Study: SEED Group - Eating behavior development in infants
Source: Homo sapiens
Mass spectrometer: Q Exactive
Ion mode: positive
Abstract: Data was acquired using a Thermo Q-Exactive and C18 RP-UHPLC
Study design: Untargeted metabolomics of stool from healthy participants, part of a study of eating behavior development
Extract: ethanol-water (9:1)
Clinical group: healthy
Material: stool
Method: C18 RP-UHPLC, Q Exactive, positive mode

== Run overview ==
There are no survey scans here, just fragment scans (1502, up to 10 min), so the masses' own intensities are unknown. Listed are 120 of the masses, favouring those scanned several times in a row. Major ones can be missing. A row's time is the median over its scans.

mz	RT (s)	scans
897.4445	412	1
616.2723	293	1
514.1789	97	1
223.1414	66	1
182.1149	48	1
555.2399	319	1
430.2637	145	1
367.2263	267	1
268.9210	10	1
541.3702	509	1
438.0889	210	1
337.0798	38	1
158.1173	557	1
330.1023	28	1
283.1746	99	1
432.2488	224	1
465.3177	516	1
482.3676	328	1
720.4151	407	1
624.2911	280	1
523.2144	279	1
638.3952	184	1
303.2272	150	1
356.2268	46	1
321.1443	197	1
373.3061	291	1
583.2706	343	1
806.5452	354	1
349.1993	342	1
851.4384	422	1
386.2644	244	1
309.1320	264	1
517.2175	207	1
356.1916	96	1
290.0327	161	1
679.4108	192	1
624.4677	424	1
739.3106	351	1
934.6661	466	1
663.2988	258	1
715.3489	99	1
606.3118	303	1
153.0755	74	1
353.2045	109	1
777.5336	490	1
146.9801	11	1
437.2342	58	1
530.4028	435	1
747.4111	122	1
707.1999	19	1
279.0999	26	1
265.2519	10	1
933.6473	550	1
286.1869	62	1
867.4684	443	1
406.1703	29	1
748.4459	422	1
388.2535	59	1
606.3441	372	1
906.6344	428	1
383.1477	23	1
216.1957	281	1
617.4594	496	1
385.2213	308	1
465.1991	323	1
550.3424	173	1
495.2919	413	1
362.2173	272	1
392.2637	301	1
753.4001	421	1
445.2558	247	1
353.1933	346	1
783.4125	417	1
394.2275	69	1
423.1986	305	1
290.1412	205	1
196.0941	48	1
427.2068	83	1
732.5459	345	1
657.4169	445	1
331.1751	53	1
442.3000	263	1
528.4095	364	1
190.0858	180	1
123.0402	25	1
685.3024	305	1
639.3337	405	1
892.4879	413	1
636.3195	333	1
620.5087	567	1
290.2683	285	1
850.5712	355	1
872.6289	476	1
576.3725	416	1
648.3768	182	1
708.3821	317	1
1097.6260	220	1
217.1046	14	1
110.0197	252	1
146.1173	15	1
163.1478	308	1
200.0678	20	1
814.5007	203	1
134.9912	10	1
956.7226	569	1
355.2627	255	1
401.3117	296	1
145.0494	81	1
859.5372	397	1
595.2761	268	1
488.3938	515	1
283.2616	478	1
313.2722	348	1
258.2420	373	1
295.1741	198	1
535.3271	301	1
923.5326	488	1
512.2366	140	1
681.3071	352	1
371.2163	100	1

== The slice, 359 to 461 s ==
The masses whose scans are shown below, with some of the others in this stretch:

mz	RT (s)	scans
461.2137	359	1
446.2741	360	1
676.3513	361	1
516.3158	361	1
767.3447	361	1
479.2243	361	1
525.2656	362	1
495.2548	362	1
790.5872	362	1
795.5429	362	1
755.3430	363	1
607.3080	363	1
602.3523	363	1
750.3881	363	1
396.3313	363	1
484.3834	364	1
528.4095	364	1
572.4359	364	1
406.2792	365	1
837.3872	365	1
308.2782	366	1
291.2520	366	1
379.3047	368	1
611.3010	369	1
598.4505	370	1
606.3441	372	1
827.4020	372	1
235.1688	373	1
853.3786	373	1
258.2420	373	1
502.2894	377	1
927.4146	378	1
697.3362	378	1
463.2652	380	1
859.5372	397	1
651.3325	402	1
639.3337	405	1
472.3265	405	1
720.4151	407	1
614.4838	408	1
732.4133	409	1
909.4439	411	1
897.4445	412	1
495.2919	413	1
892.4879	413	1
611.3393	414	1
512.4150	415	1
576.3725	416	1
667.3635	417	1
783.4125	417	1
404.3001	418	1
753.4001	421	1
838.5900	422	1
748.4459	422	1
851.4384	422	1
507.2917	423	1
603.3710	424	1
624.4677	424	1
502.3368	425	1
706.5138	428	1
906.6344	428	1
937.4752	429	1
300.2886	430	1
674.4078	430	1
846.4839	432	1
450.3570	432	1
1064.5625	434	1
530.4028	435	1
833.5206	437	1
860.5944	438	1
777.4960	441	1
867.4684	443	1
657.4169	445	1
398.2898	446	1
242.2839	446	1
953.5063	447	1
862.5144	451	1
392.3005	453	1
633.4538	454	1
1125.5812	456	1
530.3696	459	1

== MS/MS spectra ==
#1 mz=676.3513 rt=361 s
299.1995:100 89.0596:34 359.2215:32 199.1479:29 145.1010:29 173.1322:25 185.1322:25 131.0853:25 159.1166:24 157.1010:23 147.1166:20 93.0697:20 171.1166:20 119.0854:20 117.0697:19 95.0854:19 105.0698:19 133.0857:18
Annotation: Formula candidates: C32H54NO14+, score 0.58. Top candidate: [M+NH4]+ of C32H50O14. Small ions: 173.1322 C13H17+, 159.1166 C12H15+, 145.1010 C11H13+, 131.0853 C10H11+, 89.0596 C4H9O2+. Often a marker: 89.0596 (polyethylene glycol unit); isomers are possible.

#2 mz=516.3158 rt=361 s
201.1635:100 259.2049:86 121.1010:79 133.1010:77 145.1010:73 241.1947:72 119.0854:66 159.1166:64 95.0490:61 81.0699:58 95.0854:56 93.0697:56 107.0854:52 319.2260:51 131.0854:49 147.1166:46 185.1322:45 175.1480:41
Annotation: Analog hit: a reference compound | C=C1C(OC2OC(CO)C(O)C(O)C2O)CC2C(C)(C)C(O)CCC2(C)C1CCC(C)=CCO | [M+NH4]+ | delta +13.9793 | +O -H2. Formula C26H42O9, [M+NH4]+. The scaffold is a hypothesis.

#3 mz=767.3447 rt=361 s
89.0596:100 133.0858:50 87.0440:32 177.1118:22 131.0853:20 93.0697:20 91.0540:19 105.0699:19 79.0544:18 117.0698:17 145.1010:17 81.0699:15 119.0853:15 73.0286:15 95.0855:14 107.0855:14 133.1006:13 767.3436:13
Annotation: Ion formula probably C36H56NaO16+. This ion alone may not settle the call. Confidence 0.72.

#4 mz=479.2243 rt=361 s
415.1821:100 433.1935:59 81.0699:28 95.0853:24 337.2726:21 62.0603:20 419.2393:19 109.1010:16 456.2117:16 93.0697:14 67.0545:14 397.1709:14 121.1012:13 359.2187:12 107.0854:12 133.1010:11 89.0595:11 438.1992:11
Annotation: Small ions: 109.1010 C8H13+, 95.0853 C7H11+, 93.0697 C7H9+, 81.0699 C6H9+, 62.0603 C2H8NO+.

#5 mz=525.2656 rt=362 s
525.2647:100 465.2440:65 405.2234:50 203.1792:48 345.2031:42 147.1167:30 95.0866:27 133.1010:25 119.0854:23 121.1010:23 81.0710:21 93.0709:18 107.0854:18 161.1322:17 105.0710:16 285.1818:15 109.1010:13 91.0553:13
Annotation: Mass differences fit C2H4O2 to 465.2440, C6H12O6 to 345.2031. Small ions: 161.1322 C12H17+, 147.1167 C11H15+, 121.1010 C9H13+, 119.0854 C9H11+, 107.0854 C8H11+.

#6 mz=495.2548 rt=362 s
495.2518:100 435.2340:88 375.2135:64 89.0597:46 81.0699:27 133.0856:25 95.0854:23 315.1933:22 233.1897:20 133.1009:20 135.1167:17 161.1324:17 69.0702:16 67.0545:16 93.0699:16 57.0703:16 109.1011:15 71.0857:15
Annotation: Formula candidates: C21H39N2O11+, score 0.22. Mass differences fit C2H4O2 to 435.2340, C6H12O6 to 315.1933. Small ions: 161.1324 C12H17+, 135.1167 C10H15+, 95.0854 C7H11+, 89.0597 C4H9O2+, 81.0699 C6H9+. Often a marker: 89.0597 (polyethylene glycol unit); isomers are possible.

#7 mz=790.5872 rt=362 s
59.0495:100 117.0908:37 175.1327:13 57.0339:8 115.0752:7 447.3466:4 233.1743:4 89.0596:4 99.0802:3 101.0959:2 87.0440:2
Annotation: Peaks explained: 175.1327 C9H19O3+, 117.0908 C6H13O2+, 115.0752 C6H11O2+, 59.0495 C3H7O+, 57.0339 C3H5O+. Likely CC(O)COC(C)COC(C)COC(C)COC(C)COC(C)COC(C)COC(C)COC(C)COC(C)COC(C)COC(C)COC(C)CO (C39H80O14, [M+NH4]+). Confidence 0.77. Class: Organooxygen compounds.
Structure candidates for C39H80O14 [M+NH4]+, most likely first:
- CC(O)COC(C)COC(C)COC(C)COC(C)COC(C)COC(C)COC(C)COC(C)COC(C)COC(C)COC(C)COC(C)CO, p=0.77
- other, p=0.23

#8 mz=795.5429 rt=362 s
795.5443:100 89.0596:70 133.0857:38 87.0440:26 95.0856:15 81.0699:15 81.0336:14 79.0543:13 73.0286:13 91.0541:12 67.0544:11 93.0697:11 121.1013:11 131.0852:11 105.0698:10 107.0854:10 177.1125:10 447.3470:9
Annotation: Elutes with scan 7, and the two masses fit one molecule, C39H80O14, as [M+NH4]+ there and [M+Na]+ here. Likely CC(O)COC(C)COC(C)COC(C)COC(C)COC(C)COC(C)COC(C)COC(C)COC(C)COC(C)COC(C)COC(C)CO (C39H80O14, [M+Na]+). Confidence 0.72. Class: Organooxygen compounds. This ion alone may not settle the call.

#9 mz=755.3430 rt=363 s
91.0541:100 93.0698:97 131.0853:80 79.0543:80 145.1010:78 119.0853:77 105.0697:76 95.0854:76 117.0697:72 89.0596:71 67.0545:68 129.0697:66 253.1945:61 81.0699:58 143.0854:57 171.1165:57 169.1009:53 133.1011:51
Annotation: Ion formula probably C35H56NaO16+. This spectrum alone may not be enough to confirm it. Confidence 0.59.

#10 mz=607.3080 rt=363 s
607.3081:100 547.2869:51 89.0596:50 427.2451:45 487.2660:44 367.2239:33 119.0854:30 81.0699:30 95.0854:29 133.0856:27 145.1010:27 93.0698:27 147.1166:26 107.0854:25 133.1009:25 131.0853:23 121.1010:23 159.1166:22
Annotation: C30H48NaO11+; most likely C30H48O11 as [M+Na]+. No structure assigned. This ion alone may not settle the call. Confidence 0.77.

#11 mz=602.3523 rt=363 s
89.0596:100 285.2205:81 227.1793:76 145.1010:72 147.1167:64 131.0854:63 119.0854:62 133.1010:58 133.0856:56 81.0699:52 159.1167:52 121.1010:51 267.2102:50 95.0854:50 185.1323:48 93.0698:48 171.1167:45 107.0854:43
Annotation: Elutes with scan 10, and the two masses fit one molecule, C30H48O11, as [M+Na]+ there and [M+NH4]+ here. That would make the ion C30H52NO11+.

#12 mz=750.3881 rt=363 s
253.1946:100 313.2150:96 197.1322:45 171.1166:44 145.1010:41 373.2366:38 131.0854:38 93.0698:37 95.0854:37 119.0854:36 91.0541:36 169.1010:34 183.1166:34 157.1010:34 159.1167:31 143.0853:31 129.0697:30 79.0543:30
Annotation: Formula candidates: C35H60NO16+, score 0.71. Top candidate: [M+NH4]+ of C35H56O16. If C35H60NO16+: assigned product ions: 313.2150 C21H29O2+, 253.1946 C19H25+, 197.1322 C15H17+.

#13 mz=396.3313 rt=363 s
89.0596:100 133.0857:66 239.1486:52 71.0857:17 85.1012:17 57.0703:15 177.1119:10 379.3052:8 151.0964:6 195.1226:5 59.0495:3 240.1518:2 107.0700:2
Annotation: Tentatively 2-[2-[2-[2-(2-decoxyethoxy)ethoxy]ethoxy]ethoxy]ethanol, CCCCCCCCCCOCCOCCOCCOCCOCCO or a related isomer (C20H42O6, [M+NH4]+). Confidence 0.52. Class: Organooxygen compounds.

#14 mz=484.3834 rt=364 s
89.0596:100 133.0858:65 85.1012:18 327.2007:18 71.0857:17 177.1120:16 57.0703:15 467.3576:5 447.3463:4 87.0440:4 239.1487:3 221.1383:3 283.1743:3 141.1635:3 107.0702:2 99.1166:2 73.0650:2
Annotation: Tentatively CCCCCCCCCCOCCOCCOCCOCCOCCOCCOCCO or a related isomer (C24H50O8, [M+NH4]+). Confidence 0.67. Class: Organooxygen compounds.

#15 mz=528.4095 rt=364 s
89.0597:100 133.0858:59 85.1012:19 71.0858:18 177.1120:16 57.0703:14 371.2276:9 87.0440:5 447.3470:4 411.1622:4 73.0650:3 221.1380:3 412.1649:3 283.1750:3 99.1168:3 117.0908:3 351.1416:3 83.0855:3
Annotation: Assigned product ions: 177.1120 C8H17O4+, 89.0597 C4H9O2+, 85.1012 C6H13+, 71.0858 C5H11+. [M+NH4]+ of C26H54O9; probably CCCCCCCCCCOCCOCCOCCOCCOCCOCCOCCOCCO or a near isomer. Confidence 0.70. Class: Organooxygen compounds.

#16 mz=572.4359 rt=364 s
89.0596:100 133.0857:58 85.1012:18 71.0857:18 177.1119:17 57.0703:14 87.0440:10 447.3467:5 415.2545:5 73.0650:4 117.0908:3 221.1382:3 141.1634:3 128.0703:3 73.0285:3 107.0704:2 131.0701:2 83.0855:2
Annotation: Tentatively CCCCCCCCCCOCCOCCOCCOCCOCCOCCOCCOCCOCCO or a related isomer (C28H58O10, [M+NH4]+). Confidence 0.53. Class: Organooxygen compounds.

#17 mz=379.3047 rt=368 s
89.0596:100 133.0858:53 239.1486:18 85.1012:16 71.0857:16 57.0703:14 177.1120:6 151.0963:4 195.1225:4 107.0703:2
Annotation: Elutes with scan 13, and the two masses fit one molecule, C20H42O6, as [M+NH4]+ there and [M+H]+ here. Tentatively 2-[2-[2-[2-(2-decoxyethoxy)ethoxy]ethoxy]ethoxy]ethanol, CCCCCCCCCCOCCOCCOCCOCCOCCO or a related isomer (C20H42O6, [M+H]+). Confidence 0.63. Class: Organooxygen compounds.

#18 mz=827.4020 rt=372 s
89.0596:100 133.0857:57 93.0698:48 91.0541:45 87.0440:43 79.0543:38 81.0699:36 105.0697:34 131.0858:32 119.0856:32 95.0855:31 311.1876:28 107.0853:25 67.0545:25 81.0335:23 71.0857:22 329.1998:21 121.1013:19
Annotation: Small ions: 93.0698 C7H9+, 91.0541 C7H7+, 89.0596 C4H9O2+, 87.0440 C4H7O2+, 79.0543 C6H7+. Often a marker: 91.0541 (benzyl or tropylium), 89.0596 (polyethylene glycol unit); isomers are possible.

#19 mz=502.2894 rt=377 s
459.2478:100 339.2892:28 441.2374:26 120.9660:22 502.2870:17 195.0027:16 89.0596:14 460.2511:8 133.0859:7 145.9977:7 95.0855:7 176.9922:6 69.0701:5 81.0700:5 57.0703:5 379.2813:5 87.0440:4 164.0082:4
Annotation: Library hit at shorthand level: LPE 18:1 | C23H46NO7P | [M+Na]+. The chain is known only by its carbons and double bonds. (lysophosphatidylethanolamine)

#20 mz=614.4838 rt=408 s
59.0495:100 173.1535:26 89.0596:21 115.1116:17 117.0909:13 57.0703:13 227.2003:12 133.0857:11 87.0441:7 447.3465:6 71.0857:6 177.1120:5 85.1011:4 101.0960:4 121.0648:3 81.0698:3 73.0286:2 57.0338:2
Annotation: C31H68NO10+; most likely C31H64O10 as [M+NH4]+. No structure assigned. Confidence 0.91. Class: Organooxygen compounds.
Structure candidates for C31H64O10 [M+NH4]+, most likely first:
- CCCCOCC(C)OCC(C)OCC(C)OCC(C)OCC(C)OCC(C)OCC(C)OCC(C)OCC(C)O, p=0.46
- CCCCOC(C)COC(C)COC(C)COC(C)COC(C)COC(C)COC(C)COC(C)COC(C)CO, p=0.09
- other, p=0.45

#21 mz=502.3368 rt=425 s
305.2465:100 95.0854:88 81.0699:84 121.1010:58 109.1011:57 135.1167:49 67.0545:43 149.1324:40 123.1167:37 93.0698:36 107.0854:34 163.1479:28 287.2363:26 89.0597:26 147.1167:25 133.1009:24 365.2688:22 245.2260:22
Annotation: C26H48NO8+; most likely C26H44O8 as [M+NH4]+. No structure assigned. Confidence 0.96.

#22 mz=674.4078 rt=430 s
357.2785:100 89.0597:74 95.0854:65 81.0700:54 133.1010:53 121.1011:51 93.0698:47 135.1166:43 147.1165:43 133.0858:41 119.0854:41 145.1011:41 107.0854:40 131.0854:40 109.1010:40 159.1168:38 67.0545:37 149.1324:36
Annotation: Ion C34H60NO12+; neutral C34H56O12, RDBE 7; structure open.

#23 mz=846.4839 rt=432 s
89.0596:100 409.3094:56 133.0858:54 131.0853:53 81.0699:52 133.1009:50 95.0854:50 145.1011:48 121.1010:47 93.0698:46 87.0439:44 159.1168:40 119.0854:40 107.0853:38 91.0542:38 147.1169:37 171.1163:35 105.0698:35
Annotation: Assigned ions: 145.1011 C11H13+, 131.0853 C10H11+, 95.0854 C7H11+, 81.0699 C6H9+. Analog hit: Bayogenin-3-O-beta-D-Glucuronopyranoside-28-O-beta-D-glucopyranosyl ester | CC1(C)CCC2(C(=O)OC3OC(CO)C(O)C(O)C3O)CCC3(C)C(=CCC4C5(C)CC(O)C(OC6OC(C(=O)O)C(O)C(O)C6O)C(C)(CO)C5CCC43C)C2C1 | [M+NH4]+ | delta +2.0157 | +H2. So [M+NH4]+ of C42H68O16. The link is tentative.

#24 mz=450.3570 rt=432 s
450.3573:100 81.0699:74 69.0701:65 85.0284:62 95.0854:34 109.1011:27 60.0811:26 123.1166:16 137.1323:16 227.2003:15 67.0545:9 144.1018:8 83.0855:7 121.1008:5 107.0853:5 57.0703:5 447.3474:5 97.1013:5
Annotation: CAR 20:3, C27H47NO4, [M+H]+; acylcarnitine by its class-specific fragments.

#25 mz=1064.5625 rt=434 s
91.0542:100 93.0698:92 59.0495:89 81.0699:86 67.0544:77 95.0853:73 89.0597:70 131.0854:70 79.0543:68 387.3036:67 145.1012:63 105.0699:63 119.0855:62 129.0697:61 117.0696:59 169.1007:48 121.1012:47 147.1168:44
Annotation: Peaks explained: 93.0698 C7H9+, 91.0542 C7H7+, 81.0699 C6H9+, 59.0495 C3H7O+. C51H86NO22+; most likely C51H82O22 as [M+NH4]+. No structure assigned. Confidence 0.77.

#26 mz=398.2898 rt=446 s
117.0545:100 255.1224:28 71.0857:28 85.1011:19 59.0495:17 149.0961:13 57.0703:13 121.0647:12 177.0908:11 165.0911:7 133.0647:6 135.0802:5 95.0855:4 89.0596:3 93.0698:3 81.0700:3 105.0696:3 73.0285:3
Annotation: Peaks explained: 255.1224 C13H19O5+, 149.0961 C10H13O+, 117.0545 C5H9O3+, 85.1011 C6H13+, 71.0857 C5H11+, 59.0495 C3H7O+. Ion formula C22H40NO5+; adduct and structure open. Confidence 0.95.

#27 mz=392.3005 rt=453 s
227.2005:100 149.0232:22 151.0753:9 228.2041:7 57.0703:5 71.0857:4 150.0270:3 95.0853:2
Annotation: Formula candidates: C20H42NO6+, score 0.79. Top candidate: [M+NH4]+ of C20H38O6.

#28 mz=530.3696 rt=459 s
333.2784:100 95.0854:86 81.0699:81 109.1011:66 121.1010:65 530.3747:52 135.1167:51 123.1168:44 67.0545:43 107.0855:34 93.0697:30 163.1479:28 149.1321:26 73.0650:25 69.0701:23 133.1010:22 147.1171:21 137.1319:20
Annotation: Formula candidates: C28H52NO8+, score 0.12. Small ions: 135.1167 C10H15+, 121.1010 C9H13+, 109.1011 C8H13+, 95.0854 C7H11+, 81.0699 C6H9+.

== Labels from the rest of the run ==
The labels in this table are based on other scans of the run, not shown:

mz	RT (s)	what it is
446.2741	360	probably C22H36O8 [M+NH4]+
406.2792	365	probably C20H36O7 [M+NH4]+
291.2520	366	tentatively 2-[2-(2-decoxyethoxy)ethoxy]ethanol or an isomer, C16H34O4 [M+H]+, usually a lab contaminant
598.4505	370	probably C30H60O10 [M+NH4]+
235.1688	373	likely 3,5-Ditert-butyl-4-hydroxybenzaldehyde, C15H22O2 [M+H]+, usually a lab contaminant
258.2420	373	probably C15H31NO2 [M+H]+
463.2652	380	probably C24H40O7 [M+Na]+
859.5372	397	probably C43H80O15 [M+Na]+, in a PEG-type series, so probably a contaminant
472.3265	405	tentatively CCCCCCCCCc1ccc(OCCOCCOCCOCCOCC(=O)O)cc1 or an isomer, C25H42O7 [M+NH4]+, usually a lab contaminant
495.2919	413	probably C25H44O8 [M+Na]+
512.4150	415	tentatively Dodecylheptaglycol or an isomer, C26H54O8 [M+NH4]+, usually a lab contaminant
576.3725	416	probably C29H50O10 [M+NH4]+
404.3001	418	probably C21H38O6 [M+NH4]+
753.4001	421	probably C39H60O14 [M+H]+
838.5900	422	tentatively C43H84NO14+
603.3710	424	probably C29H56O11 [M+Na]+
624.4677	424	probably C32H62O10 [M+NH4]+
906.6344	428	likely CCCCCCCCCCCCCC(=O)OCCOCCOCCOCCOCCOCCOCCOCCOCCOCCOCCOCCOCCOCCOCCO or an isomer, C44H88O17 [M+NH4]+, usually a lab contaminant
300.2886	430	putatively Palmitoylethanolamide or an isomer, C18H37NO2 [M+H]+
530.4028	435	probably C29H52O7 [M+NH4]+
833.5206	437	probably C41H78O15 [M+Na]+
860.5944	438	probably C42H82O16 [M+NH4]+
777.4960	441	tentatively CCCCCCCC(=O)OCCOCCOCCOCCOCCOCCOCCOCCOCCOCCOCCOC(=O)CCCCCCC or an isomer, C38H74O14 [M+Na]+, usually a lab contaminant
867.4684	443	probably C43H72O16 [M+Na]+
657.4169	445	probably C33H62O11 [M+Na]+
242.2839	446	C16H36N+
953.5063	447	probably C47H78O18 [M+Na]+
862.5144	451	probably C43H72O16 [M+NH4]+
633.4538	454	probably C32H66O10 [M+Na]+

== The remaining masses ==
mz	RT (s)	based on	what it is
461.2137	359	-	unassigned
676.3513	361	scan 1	unassigned
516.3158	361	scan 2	probably C26H42O9 [M+NH4]+
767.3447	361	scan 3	tentatively C36H56NaO16+
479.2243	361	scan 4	unassigned
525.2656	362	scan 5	unassigned
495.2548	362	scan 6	unassigned
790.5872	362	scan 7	likely CC(O)COC(C)COC(C)COC(C)COC(C)COC(C)COC(C)COC(C)COC(C)COC(C)COC(C)COC(C)COC(C)CO, C39H80O14 [M+NH4]+, usually a lab contaminant
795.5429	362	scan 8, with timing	probably [M+Na]+ of the molecule that gives 790.5872 (C39H80O14), usually a lab contaminant
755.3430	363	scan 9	tentatively C35H56NaO16+
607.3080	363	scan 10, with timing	probably [M+Na]+ of the molecule that gives 602.3523 (C30H48O11)
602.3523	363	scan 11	probably C30H48O11 [M+NH4]+
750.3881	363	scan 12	unassigned
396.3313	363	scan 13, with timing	probably [M+NH4]+ of the molecule that gives 379.3047 (C20H42O6), usually a lab contaminant
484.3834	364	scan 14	tentatively CCCCCCCCCCOCCOCCOCCOCCOCCOCCOCCO or an isomer, C24H50O8 [M+NH4]+, usually a lab contaminant
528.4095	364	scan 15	likely CCCCCCCCCCOCCOCCOCCOCCOCCOCCOCCOCCO or an isomer, C26H54O9 [M+NH4]+, usually a lab contaminant
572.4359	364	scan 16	tentatively CCCCCCCCCCOCCOCCOCCOCCOCCOCCOCCOCCOCCO or an isomer, C28H58O10 [M+NH4]+, usually a lab contaminant
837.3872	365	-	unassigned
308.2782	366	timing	probably [M+NH4]+ of the molecule that gives 291.2520 (tentatively 2-[2-(2-decoxyethoxy)ethoxy]ethanol or an isomer), usually a lab contaminant
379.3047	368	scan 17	tentatively 2-[2-[2-[2-(2-decoxyethoxy)ethoxy]ethoxy]ethoxy]ethanol or an isomer, C20H42O6 [M+H]+, usually a lab contaminant
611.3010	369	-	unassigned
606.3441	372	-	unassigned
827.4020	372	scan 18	unassigned
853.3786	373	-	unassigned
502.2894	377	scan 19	putatively LPE 18:1, C23H46NO7P [M+Na]+
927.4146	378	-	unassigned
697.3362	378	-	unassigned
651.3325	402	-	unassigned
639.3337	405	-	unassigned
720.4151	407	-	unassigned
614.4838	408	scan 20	probably C31H64O10 [M+NH4]+
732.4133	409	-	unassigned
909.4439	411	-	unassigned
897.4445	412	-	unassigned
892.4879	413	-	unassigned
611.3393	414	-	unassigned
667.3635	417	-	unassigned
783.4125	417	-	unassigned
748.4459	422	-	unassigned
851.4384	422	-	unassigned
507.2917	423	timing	probably [M+Na]+ of the molecule that gives 502.3368 (C26H44O8)
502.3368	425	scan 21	probably C26H44O8 [M+NH4]+
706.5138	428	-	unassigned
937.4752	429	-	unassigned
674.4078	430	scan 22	C34H60NO12+
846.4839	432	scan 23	probably C42H68O16 [M+NH4]+
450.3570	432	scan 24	CAR 20:3, C27H47NO4 [M+H]+
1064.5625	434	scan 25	probably C51H82O22 [M+NH4]+
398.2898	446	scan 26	C22H40NO5+
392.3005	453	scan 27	unassigned
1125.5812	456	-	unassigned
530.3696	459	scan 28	unassigned

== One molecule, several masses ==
- At 362 s, 2 masses probably come from one molecule, likely CC(O)COC(C)COC(C)COC(C)COC(C)COC(C)COC(C)COC(C)COC(C)COC(C)COC(C)COC(C)COC(C)CO (C39H80O14), usually a lab contaminant: 790.5872 [M+NH4]+ and 795.5429 [M+Na]+.
- At 363 s, 2 masses probably come from one molecule, C30H48O11: 602.3523 [M+NH4]+ and 607.3080 [M+Na]+.
- At 366 s, 2 masses probably come from one molecule, tentatively 2-[2-(2-decoxyethoxy)ethoxy]ethanol or an isomer (C16H34O4), usually a lab contaminant: 291.2520 [M+H]+ and 308.2782 [M+NH4]+.
- At 368 s, 2 masses probably come from one molecule, tentatively 2-[2-[2-[2-(2-decoxyethoxy)ethoxy]ethoxy]ethoxy]ethanol or an isomer (C20H42O6), usually a lab contaminant: 379.3047 [M+H]+ and 396.3313 [M+NH4]+.
- At 425 s, 2 masses probably come from one molecule, C26H44O8: 502.3368 [M+NH4]+ and 507.2917 [M+Na]+.